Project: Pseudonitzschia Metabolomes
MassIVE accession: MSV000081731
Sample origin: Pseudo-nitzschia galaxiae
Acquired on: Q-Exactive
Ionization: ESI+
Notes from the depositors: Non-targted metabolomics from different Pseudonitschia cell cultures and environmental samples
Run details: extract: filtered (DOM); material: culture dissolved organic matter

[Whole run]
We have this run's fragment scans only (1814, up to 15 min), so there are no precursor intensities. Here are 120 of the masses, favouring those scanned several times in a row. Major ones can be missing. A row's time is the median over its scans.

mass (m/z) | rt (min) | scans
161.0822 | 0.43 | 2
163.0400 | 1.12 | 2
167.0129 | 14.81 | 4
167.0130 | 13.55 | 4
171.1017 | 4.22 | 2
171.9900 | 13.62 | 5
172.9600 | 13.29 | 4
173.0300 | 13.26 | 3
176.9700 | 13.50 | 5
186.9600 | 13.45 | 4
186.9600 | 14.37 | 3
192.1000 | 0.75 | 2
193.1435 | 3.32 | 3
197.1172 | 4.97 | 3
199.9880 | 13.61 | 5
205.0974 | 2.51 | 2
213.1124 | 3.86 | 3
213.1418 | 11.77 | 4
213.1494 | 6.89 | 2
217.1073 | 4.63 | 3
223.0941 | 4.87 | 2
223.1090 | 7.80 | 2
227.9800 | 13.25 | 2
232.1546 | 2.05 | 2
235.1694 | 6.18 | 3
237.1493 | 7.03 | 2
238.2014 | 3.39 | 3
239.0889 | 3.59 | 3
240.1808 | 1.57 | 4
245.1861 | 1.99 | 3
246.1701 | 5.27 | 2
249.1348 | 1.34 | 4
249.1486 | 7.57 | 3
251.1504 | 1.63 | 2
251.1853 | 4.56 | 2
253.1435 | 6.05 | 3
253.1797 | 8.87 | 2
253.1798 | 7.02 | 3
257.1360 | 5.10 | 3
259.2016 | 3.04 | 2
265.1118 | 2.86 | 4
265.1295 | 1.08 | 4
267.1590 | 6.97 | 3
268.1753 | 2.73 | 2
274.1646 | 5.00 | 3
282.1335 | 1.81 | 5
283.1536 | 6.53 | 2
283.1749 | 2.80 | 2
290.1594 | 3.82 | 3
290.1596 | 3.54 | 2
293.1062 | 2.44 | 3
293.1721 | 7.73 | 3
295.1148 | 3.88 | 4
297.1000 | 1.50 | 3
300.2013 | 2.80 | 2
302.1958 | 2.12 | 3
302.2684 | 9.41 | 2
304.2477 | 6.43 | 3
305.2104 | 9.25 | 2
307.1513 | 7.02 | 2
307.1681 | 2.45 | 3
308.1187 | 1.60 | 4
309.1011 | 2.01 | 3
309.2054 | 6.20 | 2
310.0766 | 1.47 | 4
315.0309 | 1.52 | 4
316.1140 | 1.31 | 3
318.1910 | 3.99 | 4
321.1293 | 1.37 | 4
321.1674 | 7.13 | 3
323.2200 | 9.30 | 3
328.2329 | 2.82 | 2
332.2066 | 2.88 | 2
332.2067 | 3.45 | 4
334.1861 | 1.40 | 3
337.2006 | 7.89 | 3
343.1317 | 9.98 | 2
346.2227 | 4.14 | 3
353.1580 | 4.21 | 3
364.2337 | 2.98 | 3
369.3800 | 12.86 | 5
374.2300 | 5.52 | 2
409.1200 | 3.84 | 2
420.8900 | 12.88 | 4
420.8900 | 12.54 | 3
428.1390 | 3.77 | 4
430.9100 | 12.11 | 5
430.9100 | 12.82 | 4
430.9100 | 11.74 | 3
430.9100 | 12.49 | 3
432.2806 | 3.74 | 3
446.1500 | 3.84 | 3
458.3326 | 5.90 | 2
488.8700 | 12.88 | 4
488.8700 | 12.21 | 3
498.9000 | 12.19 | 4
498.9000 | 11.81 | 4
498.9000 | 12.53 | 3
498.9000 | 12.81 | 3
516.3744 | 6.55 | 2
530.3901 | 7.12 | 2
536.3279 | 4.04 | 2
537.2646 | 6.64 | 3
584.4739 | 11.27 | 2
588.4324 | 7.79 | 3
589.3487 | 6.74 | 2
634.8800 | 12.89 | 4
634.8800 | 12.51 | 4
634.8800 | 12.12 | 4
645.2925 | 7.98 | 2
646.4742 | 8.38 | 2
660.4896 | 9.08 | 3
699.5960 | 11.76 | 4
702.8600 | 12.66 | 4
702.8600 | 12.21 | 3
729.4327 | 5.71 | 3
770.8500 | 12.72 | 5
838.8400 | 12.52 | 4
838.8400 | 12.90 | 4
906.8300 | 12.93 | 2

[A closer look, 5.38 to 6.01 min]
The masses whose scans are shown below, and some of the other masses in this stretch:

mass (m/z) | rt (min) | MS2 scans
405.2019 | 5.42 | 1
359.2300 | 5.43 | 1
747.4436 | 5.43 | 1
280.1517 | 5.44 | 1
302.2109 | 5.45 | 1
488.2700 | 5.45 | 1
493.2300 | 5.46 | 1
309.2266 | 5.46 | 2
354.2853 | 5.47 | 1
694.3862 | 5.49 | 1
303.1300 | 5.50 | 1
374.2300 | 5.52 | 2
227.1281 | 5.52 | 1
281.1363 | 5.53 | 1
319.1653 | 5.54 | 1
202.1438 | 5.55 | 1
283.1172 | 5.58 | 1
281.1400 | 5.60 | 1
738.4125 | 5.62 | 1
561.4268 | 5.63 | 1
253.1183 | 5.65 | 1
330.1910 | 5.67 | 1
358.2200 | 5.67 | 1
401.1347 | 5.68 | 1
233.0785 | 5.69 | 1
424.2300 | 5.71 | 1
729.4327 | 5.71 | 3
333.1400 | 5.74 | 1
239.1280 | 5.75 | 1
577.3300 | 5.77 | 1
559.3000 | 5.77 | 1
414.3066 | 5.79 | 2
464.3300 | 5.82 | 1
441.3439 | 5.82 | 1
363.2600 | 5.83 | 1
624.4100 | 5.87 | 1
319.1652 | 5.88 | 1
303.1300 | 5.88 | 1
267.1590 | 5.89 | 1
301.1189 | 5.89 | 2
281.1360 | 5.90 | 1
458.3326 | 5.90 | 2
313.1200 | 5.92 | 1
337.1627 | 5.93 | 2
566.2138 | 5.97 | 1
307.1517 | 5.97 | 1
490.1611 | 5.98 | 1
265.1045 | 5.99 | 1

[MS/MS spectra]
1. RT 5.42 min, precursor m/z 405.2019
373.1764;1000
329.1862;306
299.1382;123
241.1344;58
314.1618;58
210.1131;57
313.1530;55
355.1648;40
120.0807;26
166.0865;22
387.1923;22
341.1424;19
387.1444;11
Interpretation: C21H29N2O6+; most likely C21H28N2O6 as [M+H]+. No structure assigned. Confidence 0.80.
Peak assignments:
- 373.1764 C20H25N2O5+ (loss of CH4O)
- 329.1862 C19H25N2O3+ (loss of C2H4O3)
- 299.1382 C17H19N2O3+
- 241.1344 C15H17N2O+
- 210.1131 C11H16NO3+

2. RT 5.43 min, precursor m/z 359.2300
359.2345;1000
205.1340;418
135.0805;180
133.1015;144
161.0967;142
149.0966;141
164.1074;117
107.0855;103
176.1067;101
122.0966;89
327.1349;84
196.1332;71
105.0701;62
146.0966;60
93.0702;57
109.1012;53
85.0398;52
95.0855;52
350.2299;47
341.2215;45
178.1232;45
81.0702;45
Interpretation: By mass alone: 164.1074 C10H14NO+, 149.0966 C10H13O+, 146.0966 C10H12N+, 135.0805 C9H11O+, 133.1015 C10H13+, 122.0966 C8H12N+, 109.1012 C8H13+, 107.0855 C8H11+, 105.0701 C8H9+, 95.0855 C7H11+, 93.0702 C7H9+, 85.0398 C3H5N2O+, 81.0702 C6H9+.

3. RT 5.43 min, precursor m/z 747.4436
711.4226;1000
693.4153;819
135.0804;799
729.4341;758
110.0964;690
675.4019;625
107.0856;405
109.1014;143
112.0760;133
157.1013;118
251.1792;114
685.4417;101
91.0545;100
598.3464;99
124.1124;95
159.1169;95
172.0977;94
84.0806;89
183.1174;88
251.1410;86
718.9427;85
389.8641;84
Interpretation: C40H63N2O11+; most likely C40H62N2O11 as [M+H]+. No structure assigned. Confidence 0.75.
Peak assignments:
- 729.4341 C40H61N2O10+ (loss of H2O)
- 711.4226 C40H59N2O9+ (loss of 2 H2O)
- 685.4417 C39H61N2O8+ (loss of CH2O3)
- 675.4019 C40H55N2O7+
- 251.1792 C19H23+
- 183.1174 C14H15+
- 172.0977 C8H14NO3+
- 159.1169 C12H15+
- 157.1013 C12H13+
- 135.0804 C9H11O+
- 124.1124 C8H14N+
- 112.0760 C6H10NO+
- 110.0964 C7H12N+
- 109.1014 C8H13+
- 107.0856 C8H11+
- 91.0545 C7H7+
- 84.0806 C5H10N+

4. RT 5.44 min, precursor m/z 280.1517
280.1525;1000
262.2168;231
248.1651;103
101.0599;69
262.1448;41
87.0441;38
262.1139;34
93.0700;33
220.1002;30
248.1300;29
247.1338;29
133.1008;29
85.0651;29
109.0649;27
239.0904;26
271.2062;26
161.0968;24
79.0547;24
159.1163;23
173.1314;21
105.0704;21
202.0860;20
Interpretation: By mass alone: 109.0649 C7H9O+, 101.0599 C5H9O2+, 93.0700 C7H9+, 87.0441 C4H7O2+, 85.0651 C5H9O+, 79.0547 C6H7+.

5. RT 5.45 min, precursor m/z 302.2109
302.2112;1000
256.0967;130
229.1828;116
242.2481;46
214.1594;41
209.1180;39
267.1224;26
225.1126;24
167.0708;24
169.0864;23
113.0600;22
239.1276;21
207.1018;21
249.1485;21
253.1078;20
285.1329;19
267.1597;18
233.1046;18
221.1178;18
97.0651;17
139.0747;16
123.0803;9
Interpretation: By mass alone: 113.0600 C6H9O2+, 97.0651 C6H9O+.

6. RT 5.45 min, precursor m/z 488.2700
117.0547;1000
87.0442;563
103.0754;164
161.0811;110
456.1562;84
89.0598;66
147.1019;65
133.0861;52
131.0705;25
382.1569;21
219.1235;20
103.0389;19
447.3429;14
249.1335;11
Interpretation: C20H42NO12+; most likely C20H38O12 as [M+NH4]+. No structure assigned. Confidence 0.95. Likely class: Carboxylic acids and derivatives.
Peak assignments:
- 161.0811 C7H13O4+
- 147.1019 C7H15O3+
- 133.0861 C6H13O3+
- 117.0547 C5H9O3+
- 103.0754 C5H11O2+
- 89.0598 C4H9O2+
- 87.0442 C4H7O2+

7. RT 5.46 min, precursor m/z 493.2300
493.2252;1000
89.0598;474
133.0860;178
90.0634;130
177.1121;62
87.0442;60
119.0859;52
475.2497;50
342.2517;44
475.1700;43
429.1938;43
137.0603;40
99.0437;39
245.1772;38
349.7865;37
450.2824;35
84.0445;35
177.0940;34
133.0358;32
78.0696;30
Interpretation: By mass alone: 137.0603 C8H9O2+, 133.0860 C6H13O3+, 119.0859 C9H11+, 89.0598 C4H9O2+, 87.0442 C4H7O2+, 84.0445 C4H6NO+.

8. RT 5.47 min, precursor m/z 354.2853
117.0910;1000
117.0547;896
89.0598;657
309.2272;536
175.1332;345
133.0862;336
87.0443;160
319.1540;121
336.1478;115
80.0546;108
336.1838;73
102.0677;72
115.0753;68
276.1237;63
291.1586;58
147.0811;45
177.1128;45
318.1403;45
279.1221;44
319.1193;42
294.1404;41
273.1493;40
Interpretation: Best ion formula, uncertain: C17H40NO6+. Confidence 0.59.
Peak assignments:
- 309.2272 C15H33O6+ (loss of C2H7N)
- 177.1128 C8H17O4+
- 175.1332 C9H19O3+
- 147.0811 C10H11O+
- 133.0862 C6H13O3+
- 117.0910 C6H13O2+
- 117.0547 C5H9O3+
- 115.0753 C6H11O2+
- 89.0598 C4H9O2+
- 87.0443 C4H7O2+

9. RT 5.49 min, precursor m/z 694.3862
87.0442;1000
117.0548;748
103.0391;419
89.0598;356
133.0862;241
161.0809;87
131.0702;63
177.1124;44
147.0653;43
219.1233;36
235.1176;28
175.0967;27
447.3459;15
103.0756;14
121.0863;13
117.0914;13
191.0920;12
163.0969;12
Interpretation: Tentatively COC(=O)COCCOCCOCCOCCOCCOCCOCCOCCOCCOCCOCCOCCOCC(=O)O (C29H56O17, [M+NH4]+). Confidence 0.62. Likely class: Carboxylic acids and derivatives.
Structure candidates for C29H56O17 [M+NH4]+, most likely first:
- COC(=O)COCCOCCOCCOCCOCCOCCOCCOCCOCCOCCOCCOCCOCC(=O)O (0.62)
- something else (0.38)
Peak assignments:
- 177.1124 C8H17O4+
- 161.0809 C7H13O4+
- 147.0653 C6H11O4+
- 133.0862 C6H13O3+
- 131.0702 C6H11O3+
- 117.0548 C5H9O3+
- 103.0391 C4H7O3+
- 89.0598 C4H9O2+
- 87.0442 C4H7O2+

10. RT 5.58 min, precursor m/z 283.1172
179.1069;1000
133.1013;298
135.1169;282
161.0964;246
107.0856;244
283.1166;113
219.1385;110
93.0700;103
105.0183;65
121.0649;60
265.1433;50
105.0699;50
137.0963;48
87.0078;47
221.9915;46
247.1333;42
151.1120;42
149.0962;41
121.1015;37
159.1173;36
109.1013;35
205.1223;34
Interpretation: C14H19O6+; most likely C14H18O6 as [M+H]+. No structure assigned. Confidence 0.84.
Peak assignments:
- 283.1166 C14H19O6+ precursor
- 179.1069 C11H15O2+
- 161.0964 C11H13O+
- 151.1120 C10H15O+
- 149.0962 C10H13O+
- 137.0963 C9H13O+
- 135.1169 C10H15+
- 133.1013 C10H13+
- 121.0649 C8H9O+
- 107.0856 C8H11+
- 105.0699 C8H9+
- 105.0183 C3H5O4+
- 93.0700 C7H9+
- 87.0078 C3H3O3+

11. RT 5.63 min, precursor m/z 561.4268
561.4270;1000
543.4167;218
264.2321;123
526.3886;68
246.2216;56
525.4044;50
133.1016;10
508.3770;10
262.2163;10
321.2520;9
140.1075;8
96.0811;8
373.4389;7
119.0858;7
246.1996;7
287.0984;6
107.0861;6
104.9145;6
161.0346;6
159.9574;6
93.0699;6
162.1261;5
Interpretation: Composition C33H57N2O5+; not identified further. Confidence 1.00.
Peak assignments:
- 561.4270 C33H57N2O5+ precursor
- 543.4167 C33H55N2O4+ (loss of H2O)
- 526.3886 C33H52NO4+ (loss of H2O + NH3)
- 525.4044 C33H53N2O3+ (loss of 2 H2O)
- 508.3770 C33H50NO3+ (loss of 2 H2O + NH3)
- 264.2321 C17H30NO+
- 262.2163 C17H28NO+
- 246.2216 C17H28N+
- 133.1016 C10H13+

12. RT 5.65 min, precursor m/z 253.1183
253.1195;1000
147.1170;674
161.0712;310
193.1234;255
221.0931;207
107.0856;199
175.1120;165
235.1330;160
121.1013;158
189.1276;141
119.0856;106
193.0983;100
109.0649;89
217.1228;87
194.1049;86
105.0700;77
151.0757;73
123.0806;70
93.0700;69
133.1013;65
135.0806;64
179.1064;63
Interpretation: C12H17N2O4+; most likely C12H16N2O4 as [M+H]+. No structure assigned. This scan alone may not settle the call. Confidence 0.90.
Peak assignments:
- 253.1195 C12H17N2O4+ precursor
- 221.0931 C11H13N2O3+ (loss of CH4O)
- 194.1049 C10H14N2O2+•
- 193.0983 C10H13N2O2+ (loss of C2H4O2)
- 179.1064 C11H15O2+ (loss of CH2N2O2)
- 161.0712 C9H9N2O+ (loss of C3H8O3)
- 151.0757 C9H11O2+
- 147.1170 C11H15+
- 135.0806 C9H11O+
- 133.1013 C10H13+
- 123.0806 C8H11O+
- 121.1013 C9H13+
- 119.0856 C9H11+
- 109.0649 C7H9O+
- 107.0856 C8H11+
- 105.0700 C8H9+
- 93.0700 C7H9+

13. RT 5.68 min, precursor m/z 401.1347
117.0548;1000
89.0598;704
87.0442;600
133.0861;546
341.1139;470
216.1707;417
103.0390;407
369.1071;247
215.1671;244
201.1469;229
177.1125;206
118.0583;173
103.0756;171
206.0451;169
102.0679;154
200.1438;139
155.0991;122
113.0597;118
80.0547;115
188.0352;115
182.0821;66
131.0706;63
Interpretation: C20H21N2O7+; most likely C20H20N2O7 as [M+H]+. No structure assigned. This scan alone may not settle the call. Confidence 0.85.
Peak assignments:
- 369.1071 C19H17N2O6+ (loss of CH4O)
- 341.1139 C18H17N2O5+ (loss of C2H4O2)
- 206.0451 C10H8NO4+
- 200.1438 C14H18N+
- 188.0352 C10H6NO3+
- 182.0821 C9H12NO3+
- 133.0861 C6H13O3+
- 131.0706 C6H11O3+
- 117.0548 C5H9O3+
- 113.0597 C6H9O2+
- 103.0756 C5H11O2+
- 103.0390 C4H7O3+
- 89.0598 C4H9O2+
- 87.0442 C4H7O2+

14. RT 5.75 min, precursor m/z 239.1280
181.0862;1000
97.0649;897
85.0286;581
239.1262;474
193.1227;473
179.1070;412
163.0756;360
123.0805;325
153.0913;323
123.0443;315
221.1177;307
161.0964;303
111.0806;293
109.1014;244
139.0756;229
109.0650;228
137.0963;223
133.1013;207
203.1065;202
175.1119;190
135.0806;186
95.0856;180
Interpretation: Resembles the [M+H-H2O]+ spectrum of artemisinin (CC1CCC2C(C)C(=O)OC3OC4(C)CCC1C32OO4, m/z 265.1434); the precursor differs by -C2H2. Ion formula C13H19O4+. The link is tentative.
Peak assignments:
- 239.1262 C13H19O4+ precursor
- 221.1177 C13H17O3+ (loss of H2O)
- 203.1065 C13H15O2+ (loss of 2 H2O)
- 193.1227 C12H17O2+ (loss of CH2O2)
- 181.0862 C10H13O3+ (loss of C3H6O)
- 179.1070 C11H15O2+ (loss of C2H4O2)
- 175.1119 C12H15O+ (loss of CH2O2 + H2O)
- 163.0756 C10H11O2+ (loss of C3H8O2)
- 161.0964 C11H13O+ (loss of C2H6O3)
- 153.0913 C9H13O2+ (loss of C4H6O2)
- 139.0756 C8H11O2+
- 137.0963 C9H13O+
- 135.0806 C9H11O+
- 133.1013 C10H13+
- 123.0805 C8H11O+
- 109.0650 C7H9O+
- 97.0649 C6H9O+
- 95.0856 C7H11+

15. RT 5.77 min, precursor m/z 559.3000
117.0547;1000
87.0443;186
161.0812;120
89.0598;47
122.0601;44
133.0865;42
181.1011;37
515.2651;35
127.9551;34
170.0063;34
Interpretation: By mass alone: 161.0812 C7H13O4+, 117.0547 C5H9O3+, 87.0443 C4H7O2+.

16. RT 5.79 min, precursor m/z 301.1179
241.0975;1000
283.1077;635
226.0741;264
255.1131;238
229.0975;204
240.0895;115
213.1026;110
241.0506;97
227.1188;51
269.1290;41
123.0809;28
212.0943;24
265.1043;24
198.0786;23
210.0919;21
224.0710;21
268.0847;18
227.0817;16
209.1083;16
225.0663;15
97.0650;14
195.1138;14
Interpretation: Composition C16H17N2O4+; not identified further. Confidence 1.00.
Peak assignments:
- 283.1077 C16H15N2O3+ (loss of H2O)
- 255.1131 C15H15N2O2+ (loss of CH2O2)
- 241.0975 C14H13N2O2+ (loss of C2H4O2)
- 241.0506 C14H9O4+ (loss of C2H8N2)
- 240.0895 C14H12N2O2+•
- 229.0975 C13H13N2O2+ (loss of C3H4O2)
- 227.1188 C14H15N2O+ (loss of C2H2O3)
- 226.0741 C13H10N2O2+•
- 213.1026 C13H13N2O+ (loss of C3H4O3)

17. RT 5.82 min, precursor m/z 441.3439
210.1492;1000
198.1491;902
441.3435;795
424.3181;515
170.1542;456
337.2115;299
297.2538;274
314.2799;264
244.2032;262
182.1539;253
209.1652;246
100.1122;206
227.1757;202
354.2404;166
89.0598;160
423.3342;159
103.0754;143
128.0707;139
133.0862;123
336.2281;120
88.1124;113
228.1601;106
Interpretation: C23H45N4O4+; most likely C23H44N4O4 as [M+H]+. No structure assigned. Confidence 0.98.
Peak assignments:
- 441.3435 C23H45N4O4+ precursor
- 424.3181 C23H42N3O4+ (loss of NH3)
- 423.3342 C23H43N4O3+ (loss of H2O)
- 354.2404 C18H32N3O4+ (loss of C5H13N)
- 314.2799 C17H36N3O2+
- 297.2538 C17H33N2O2+
- 228.1601 C12H22NO3+
- 227.1757 C12H23N2O2+
- 210.1492 C12H20NO2+
- 209.1652 C12H21N2O+
- 198.1491 C11H20NO2+
- 182.1539 C11H20NO+
- 170.1542 C10H20NO+
- 128.0707 C6H10NO2+
- 103.0754 C5H11O2+
- 100.1122 C6H14N+
- 88.1124 C5H14N+

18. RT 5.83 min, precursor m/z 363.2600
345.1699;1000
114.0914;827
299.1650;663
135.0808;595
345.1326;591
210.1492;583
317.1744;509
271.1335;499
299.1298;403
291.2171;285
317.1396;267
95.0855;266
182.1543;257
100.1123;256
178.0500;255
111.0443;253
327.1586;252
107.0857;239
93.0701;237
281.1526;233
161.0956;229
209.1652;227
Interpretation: By mass alone: 135.0808 C9H11O+, 114.0914 C6H12NO+, 111.0443 C6H7O2+, 107.0857 C8H11+, 100.1123 C6H14N+, 95.0855 C7H11+, 93.0701 C7H9+.

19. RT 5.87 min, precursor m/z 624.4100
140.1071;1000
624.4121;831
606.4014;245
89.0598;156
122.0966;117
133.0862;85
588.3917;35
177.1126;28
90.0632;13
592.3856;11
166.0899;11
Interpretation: Formula only (level 4): ion C34H58NO9+; adduct uncertain.
Peak assignments:
- 624.4121 C34H58NO9+ precursor
- 606.4014 C34H56NO8+ (loss of H2O)
- 140.1071 C8H14NO+
- 122.0966 C8H12N+

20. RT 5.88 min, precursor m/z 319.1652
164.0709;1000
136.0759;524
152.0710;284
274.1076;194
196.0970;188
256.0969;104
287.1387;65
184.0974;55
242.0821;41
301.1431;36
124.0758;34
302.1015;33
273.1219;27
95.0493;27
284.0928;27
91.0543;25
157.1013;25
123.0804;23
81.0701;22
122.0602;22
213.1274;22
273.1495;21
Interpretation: C17H23N2O4+; most likely C17H22N2O4 as [M+H]+. No structure assigned. Confidence 0.90.
Peak assignments:
- 287.1387 C16H19N2O3+ (loss of CH4O)
- 274.1076 C15H16NO4+ (loss of C2H7N)
- 256.0969 C15H14NO3+
- 242.0821 C14H12NO3+
- 196.0970 C10H14NO3+
- 184.0974 C9H14NO3+
- 164.0709 C9H10NO2+
- 152.0710 C8H10NO2+
- 136.0759 C8H10NO+

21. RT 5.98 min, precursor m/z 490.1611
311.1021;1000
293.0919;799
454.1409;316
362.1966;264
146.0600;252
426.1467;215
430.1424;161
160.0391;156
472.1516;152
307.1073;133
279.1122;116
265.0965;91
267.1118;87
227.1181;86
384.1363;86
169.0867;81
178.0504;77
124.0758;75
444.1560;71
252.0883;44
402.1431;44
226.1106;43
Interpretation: C26H24N3O7+; most likely C26H23N3O7 as [M+H]+. No structure assigned. Confidence 0.96. Likely class: Benzene and substituted derivatives.
Peak assignments:
- 472.1516 C26H22N3O6+ (loss of H2O)
- 454.1409 C26H20N3O5+ (loss of 2 H2O)
- 444.1560 C25H22N3O5+ (loss of CH2O2)
- 426.1467 C25H20N3O4+ (loss of CH2O2 + H2O)
- 311.1021 C17H15N2O4+
- 307.1073 C18H15N2O3+
- 293.0919 C17H13N2O3+
- 279.1122 C17H15N2O2+
- 265.0965 C16H13N2O2+
- 227.1181 C14H15N2O+
- 178.0504 C9H8NO3+
- 169.0867 C9H13O3+
- 160.0391 C9H6NO2+
- 146.0600 C9H8NO+
- 124.0758 C7H10NO+

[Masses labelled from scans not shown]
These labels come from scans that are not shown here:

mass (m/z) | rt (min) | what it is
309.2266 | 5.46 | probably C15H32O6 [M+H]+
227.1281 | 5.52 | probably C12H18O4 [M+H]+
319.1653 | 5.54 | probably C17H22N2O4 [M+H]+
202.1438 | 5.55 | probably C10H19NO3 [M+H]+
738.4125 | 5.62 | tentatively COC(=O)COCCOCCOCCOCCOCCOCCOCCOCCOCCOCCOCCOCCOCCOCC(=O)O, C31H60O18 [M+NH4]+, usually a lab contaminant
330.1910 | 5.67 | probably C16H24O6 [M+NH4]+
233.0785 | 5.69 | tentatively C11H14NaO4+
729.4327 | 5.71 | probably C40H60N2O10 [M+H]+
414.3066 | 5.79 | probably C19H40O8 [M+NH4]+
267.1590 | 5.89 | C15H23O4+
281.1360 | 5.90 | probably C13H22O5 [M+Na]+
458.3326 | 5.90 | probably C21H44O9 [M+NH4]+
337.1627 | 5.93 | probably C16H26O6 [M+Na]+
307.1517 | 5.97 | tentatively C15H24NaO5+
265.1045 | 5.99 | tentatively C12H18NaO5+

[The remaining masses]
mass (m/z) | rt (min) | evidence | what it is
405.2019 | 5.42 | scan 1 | probably C21H28N2O6 [M+H]+
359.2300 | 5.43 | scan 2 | unknown
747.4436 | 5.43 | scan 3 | probably C40H62N2O11 [M+H]+
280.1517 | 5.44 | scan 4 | unknown
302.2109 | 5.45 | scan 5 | unknown
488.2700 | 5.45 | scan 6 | probably C20H38O12 [M+NH4]+
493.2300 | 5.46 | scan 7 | unknown
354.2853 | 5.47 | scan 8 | tentatively C17H40NO6+
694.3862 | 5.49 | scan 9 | tentatively COC(=O)COCCOCCOCCOCCOCCOCCOCCOCCOCCOCCOCCOCCOCC(=O)O, C29H56O17 [M+NH4]+, usually a lab contaminant
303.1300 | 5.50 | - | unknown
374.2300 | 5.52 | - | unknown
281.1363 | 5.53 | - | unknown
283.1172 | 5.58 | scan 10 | probably C14H18O6 [M+H]+
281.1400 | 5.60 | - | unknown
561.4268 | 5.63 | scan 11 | C33H57N2O5+
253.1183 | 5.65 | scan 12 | probably C12H16N2O4 [M+H]+
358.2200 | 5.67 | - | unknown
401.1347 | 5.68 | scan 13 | probably C20H20N2O7 [M+H]+
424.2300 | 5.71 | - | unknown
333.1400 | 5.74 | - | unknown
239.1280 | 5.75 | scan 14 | C13H19O4+
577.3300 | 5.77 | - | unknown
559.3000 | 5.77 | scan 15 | unknown
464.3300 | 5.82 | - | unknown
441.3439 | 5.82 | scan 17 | probably C23H44N4O4 [M+H]+
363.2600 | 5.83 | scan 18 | unknown
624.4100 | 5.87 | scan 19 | C34H58NO9+
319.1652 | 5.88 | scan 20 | probably C17H22N2O4 [M+H]+
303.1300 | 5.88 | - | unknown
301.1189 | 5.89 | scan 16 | C16H17N2O4+
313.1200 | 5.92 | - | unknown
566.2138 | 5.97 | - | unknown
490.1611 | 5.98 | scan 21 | probably C26H23N3O7 [M+H]+